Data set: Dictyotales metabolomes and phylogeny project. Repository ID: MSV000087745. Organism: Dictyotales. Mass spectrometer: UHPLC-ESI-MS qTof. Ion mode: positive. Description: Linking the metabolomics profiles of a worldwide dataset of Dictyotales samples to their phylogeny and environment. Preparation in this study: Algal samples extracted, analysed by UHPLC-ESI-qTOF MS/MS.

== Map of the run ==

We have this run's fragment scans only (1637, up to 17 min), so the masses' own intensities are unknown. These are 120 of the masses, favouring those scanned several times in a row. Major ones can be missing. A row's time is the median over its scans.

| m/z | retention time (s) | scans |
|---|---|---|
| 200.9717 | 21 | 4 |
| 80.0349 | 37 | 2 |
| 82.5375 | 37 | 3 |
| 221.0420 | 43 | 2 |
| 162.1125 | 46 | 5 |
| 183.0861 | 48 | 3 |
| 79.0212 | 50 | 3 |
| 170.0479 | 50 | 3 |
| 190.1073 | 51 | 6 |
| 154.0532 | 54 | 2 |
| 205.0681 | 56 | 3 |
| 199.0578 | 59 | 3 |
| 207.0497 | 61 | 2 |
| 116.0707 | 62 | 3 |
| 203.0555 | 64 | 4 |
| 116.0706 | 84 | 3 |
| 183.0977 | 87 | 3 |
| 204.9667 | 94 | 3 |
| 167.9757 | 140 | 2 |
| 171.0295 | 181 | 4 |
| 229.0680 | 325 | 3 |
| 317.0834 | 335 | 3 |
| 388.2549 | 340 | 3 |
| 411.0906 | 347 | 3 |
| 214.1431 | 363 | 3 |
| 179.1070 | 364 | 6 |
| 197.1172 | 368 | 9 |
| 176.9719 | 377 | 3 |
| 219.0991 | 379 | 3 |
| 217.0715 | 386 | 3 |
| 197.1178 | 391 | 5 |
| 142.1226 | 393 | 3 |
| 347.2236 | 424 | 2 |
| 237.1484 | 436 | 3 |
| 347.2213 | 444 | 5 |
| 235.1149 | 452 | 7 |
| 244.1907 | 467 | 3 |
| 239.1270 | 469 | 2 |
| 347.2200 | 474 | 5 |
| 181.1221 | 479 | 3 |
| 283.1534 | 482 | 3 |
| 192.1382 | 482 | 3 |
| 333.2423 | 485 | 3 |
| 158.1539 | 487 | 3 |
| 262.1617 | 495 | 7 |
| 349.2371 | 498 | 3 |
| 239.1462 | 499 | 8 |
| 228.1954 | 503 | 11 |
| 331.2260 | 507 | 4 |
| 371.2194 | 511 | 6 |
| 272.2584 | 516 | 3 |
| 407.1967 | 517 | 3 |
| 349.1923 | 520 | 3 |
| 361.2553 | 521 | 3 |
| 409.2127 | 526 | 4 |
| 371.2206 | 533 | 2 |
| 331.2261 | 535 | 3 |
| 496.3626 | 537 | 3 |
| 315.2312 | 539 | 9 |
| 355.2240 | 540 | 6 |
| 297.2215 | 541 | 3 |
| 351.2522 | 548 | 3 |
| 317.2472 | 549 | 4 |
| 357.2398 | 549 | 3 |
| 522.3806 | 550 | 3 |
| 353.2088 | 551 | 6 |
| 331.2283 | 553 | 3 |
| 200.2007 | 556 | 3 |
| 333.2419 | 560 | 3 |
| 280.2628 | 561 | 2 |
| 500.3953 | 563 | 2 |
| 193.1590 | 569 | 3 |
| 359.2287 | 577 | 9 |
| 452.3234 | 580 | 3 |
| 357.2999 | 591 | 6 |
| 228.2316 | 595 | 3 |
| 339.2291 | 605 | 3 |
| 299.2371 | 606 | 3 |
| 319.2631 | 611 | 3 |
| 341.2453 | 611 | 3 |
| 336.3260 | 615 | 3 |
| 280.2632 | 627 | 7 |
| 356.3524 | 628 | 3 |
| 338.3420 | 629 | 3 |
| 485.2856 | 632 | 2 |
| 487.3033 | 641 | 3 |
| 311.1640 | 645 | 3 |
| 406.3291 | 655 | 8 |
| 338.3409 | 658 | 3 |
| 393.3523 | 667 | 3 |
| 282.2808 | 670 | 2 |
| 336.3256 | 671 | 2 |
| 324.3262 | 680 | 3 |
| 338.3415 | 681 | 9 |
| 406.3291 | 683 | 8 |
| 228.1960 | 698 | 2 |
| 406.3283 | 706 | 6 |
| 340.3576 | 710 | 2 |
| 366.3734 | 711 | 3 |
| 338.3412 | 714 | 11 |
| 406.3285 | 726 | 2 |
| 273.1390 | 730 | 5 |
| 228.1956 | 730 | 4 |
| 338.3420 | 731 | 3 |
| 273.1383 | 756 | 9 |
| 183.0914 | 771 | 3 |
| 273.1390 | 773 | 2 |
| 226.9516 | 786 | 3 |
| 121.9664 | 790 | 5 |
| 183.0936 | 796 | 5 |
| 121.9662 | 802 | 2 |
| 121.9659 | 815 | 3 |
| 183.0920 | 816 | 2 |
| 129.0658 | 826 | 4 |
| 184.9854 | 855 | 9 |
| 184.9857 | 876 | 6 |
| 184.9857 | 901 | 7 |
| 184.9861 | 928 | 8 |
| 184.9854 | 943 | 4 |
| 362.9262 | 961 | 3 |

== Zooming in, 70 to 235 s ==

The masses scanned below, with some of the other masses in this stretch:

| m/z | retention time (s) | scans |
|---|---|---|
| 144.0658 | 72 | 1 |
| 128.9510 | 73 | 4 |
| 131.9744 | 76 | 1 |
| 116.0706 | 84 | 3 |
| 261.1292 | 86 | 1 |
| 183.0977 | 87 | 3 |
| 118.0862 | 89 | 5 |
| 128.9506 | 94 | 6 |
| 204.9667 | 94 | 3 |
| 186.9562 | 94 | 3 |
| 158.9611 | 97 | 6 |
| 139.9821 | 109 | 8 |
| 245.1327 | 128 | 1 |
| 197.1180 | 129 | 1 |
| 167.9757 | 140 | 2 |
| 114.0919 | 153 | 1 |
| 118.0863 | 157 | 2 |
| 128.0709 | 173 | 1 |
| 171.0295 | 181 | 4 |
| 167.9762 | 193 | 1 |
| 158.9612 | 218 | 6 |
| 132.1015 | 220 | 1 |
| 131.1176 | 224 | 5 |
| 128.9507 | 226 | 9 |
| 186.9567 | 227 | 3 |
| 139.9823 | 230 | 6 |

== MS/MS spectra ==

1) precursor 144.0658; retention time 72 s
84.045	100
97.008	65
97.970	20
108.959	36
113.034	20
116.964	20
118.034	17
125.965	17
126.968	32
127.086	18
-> Best ion formula, uncertain: C6H10NO3+. The call may need more than this one scan. Some main peaks are unassigned, so the spectrum may be mixed.

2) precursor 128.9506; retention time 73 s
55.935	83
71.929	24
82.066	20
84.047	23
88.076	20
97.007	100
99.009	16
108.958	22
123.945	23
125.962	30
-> Best ion formula, uncertain: C2H3Cl2O2+. A better scan would help confirm this. Some main peaks are unassigned, so the spectrum may be mixed.

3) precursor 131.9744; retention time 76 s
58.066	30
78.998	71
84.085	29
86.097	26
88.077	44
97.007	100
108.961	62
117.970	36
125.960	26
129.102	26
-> Unassigned.

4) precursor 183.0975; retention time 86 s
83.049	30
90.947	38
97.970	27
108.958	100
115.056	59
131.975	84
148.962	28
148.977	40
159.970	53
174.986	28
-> Unknown.

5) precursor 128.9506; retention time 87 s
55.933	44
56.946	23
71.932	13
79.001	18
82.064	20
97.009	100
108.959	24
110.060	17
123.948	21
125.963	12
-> Best ion formula, uncertain: C2H3Cl2O2+. A better scan would help confirm this. Some main peaks are unassigned, so the spectrum may be mixed.

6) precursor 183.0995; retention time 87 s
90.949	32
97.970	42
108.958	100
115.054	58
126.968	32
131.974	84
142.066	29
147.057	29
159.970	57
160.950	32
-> No confident match or formula.

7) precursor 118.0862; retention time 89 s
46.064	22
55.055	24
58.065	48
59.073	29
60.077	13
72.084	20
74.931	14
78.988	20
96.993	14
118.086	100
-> Composition C5H12NO2+; not identified further.

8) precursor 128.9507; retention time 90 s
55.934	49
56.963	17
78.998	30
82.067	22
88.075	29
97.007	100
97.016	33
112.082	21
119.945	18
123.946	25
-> Best ion formula, uncertain: C2H3Cl2O2+. A better scan would help confirm this. Some main peaks are unassigned, so the spectrum may be mixed.

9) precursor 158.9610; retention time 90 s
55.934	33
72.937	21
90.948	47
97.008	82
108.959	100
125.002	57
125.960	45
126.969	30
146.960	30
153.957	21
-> Likely inorganic or metal-containing ion. (p = 0.80)

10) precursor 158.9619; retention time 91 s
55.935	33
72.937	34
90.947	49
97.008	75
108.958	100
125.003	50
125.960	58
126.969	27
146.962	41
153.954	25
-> Likely salt cluster ion. (p = 0.80)

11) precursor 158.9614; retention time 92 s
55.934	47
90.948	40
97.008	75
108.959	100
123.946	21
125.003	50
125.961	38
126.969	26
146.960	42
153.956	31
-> Likely salt cluster ion. (p = 0.80)

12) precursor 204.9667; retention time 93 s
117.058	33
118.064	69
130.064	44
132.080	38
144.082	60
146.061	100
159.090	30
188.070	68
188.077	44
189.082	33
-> Unassigned.

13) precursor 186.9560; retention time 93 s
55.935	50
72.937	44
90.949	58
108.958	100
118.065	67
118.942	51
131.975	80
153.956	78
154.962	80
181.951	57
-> Likely inorganic or metal-containing ion. (p = 0.65)

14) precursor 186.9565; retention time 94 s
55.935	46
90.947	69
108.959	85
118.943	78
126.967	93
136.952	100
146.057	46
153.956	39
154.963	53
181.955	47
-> Likely inorganic or metal-containing ion. (p = 0.65)

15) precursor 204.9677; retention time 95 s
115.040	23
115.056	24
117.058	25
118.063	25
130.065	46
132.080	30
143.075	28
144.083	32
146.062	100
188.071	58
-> No confident match or formula.

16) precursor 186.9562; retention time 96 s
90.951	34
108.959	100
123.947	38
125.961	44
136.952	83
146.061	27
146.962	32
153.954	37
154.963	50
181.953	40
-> Likely inorganic or metal-containing ion. (p = 0.80)

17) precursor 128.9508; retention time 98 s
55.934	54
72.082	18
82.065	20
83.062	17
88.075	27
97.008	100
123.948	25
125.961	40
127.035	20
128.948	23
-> Best ion formula, uncertain: C2H3Cl2O2+. A better scan would help confirm this. Some main peaks are unassigned, so the spectrum may be mixed.

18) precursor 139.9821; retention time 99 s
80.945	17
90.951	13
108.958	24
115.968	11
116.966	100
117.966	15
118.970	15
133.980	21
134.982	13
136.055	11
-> Likely inorganic or metal-containing ion. (p = 0.65)

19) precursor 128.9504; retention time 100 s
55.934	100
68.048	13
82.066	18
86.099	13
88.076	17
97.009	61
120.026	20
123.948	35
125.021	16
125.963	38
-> Best ion formula, uncertain: C2H3Cl2O2+. Some main peaks are unassigned, so the spectrum may be mixed.

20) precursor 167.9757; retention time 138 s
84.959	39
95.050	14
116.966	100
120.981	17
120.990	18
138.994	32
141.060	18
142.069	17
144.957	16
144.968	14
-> Unassigned.

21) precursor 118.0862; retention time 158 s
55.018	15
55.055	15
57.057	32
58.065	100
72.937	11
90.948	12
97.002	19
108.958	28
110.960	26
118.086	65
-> Composition C5H12NO2+; not identified further. (p = 1.00).
Peaks: 55.018 C3H3O+; 55.055 C4H7+; 58.065 C3H8N+; 118.086 C5H12NO2+ precursor

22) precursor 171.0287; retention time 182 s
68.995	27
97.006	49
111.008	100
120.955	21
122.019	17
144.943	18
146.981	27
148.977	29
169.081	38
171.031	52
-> Mass differences fit C2H4O2 to 111.008. Fragments with one fitting formula: 111.008 C5H3O3+.

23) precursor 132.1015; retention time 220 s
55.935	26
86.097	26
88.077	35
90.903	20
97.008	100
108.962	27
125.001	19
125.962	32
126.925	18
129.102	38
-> Composition C6H14NO2+; not identified further. Some main peaks are unassigned, so the spectrum may be mixed.

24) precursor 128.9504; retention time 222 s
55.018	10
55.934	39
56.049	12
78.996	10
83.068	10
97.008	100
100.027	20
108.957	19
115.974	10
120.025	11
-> Best ion formula, uncertain: C2H3Cl2O2+. Some main peaks are unassigned, so the spectrum may be mixed.

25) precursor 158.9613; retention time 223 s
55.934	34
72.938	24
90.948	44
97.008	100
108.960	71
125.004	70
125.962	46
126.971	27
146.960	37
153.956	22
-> Likely salt cluster ion. (p = 0.80)

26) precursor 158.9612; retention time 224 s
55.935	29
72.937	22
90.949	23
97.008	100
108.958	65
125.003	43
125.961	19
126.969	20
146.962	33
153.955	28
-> Likely inorganic or metal-containing ion. (p = 0.80)

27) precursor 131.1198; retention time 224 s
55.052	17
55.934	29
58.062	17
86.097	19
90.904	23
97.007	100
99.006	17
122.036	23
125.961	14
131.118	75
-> Fragments with one fitting formula: 86.097 C5H12N+. Often a marker: 86.097 (leucine or isoleucine immonium); isomers are possible.

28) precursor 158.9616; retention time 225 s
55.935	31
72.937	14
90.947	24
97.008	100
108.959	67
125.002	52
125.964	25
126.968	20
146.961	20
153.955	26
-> Likely salt cluster ion. (p = 0.80)

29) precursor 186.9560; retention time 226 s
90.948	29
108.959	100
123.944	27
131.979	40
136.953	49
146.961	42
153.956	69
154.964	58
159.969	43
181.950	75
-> Likely inorganic or metal-containing ion. A better scan would help confirm this. (p = 0.78)

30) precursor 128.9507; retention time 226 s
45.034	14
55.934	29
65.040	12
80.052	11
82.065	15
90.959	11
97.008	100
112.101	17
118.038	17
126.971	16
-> Best ion formula, uncertain: C2H3Cl2O2+. A better scan would help confirm this. Some main peaks are unassigned, so the spectrum may be mixed.

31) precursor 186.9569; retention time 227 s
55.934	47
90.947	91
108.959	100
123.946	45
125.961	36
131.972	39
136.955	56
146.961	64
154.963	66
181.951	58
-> Likely inorganic or metal-containing ion. (p = 0.80)

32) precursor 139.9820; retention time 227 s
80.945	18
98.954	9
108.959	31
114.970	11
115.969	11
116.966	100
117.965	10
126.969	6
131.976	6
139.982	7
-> Likely inorganic or metal-containing ion. (p = 0.65)

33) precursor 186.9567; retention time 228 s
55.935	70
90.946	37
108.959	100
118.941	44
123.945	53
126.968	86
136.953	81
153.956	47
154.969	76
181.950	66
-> Likely inorganic or metal-containing ion. (p = 0.80)

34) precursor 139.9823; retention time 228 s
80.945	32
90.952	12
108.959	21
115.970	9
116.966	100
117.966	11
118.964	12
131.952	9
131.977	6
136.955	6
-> Likely inorganic or metal-containing ion. (p = 0.65)

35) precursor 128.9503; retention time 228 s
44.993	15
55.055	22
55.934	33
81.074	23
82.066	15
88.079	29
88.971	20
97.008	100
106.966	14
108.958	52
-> No confident match or formula.

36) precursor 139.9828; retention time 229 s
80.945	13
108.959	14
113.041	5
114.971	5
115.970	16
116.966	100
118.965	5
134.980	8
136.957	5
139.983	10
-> Likely inorganic or metal-containing ion. (p = 0.65)

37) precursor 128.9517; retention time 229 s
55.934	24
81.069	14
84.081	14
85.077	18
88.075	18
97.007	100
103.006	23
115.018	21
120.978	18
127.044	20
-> Unknown.

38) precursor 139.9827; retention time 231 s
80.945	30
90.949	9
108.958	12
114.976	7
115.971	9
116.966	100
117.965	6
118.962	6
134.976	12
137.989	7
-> Likely inorganic or metal-containing ion. (p = 0.65)

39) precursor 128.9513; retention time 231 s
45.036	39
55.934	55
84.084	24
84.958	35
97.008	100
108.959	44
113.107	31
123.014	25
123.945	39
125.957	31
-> Unassigned.

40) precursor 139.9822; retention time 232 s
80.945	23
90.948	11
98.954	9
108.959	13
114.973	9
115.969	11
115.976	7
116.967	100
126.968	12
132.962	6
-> Likely inorganic or metal-containing ion. (p = 0.65)

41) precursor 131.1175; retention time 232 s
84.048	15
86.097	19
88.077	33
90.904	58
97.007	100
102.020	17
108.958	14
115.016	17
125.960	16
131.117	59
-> Best ion formula, uncertain: C6H15N2O+. Some main peaks are unassigned, so the spectrum may be mixed.

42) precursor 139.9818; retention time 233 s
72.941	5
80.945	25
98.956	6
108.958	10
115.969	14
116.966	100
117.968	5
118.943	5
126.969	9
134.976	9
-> Likely inorganic or metal-containing ion. (p = 0.80)

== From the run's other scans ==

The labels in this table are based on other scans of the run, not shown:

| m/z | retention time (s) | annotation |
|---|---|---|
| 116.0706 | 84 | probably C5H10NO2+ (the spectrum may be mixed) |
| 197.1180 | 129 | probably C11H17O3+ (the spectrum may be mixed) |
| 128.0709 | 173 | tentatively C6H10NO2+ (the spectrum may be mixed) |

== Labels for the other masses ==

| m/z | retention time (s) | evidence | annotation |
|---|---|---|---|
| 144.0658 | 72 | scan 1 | tentatively C6H10NO3+ (the spectrum may be mixed) |
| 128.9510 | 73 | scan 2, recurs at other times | tentatively C2H3Cl2O2+ (the spectrum may be mixed) (perhaps background, or a peak's tail) |
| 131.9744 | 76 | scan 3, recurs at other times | not assigned (perhaps background, or a peak's tail) |
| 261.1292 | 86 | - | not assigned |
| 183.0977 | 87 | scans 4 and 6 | not assigned |
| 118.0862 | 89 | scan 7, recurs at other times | probably C5H12NO2+ (perhaps background, or a peak's tail) |
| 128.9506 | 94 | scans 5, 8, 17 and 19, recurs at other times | tentatively C2H3Cl2O2+ (the spectrum may be mixed) (perhaps background, or a peak's tail) |
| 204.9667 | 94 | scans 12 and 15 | not assigned |
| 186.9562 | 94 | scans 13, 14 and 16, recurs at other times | probably an inorganic or metal-containing ion (perhaps background, or a peak's tail) |
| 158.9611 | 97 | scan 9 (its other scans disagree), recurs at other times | probably an inorganic or metal-containing ion (perhaps background, or a peak's tail) |
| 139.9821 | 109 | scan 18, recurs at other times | probably an inorganic or metal-containing ion (perhaps background, or a peak's tail) |
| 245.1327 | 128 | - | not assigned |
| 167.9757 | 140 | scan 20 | not assigned |
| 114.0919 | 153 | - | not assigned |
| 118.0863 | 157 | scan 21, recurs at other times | C5H12NO2+ (perhaps background, or a peak's tail) |
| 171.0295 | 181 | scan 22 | not assigned |
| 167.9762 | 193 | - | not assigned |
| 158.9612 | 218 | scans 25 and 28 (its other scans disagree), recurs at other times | probably a salt cluster ion (perhaps background, or a peak's tail) |
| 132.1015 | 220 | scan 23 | probably C6H14NO2+ (the spectrum may be mixed) |
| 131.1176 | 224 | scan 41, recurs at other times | tentatively C6H15N2O+ (the spectrum may be mixed) (perhaps background, or a peak's tail) |
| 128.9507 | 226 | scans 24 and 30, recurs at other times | tentatively C2H3Cl2O2+ (the spectrum may be mixed) (perhaps background, or a peak's tail) |
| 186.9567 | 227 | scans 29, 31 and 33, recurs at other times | probably an inorganic or metal-containing ion (perhaps background, or a peak's tail) |
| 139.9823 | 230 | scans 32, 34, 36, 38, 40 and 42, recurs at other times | probably an inorganic or metal-containing ion (perhaps background, or a peak's tail) |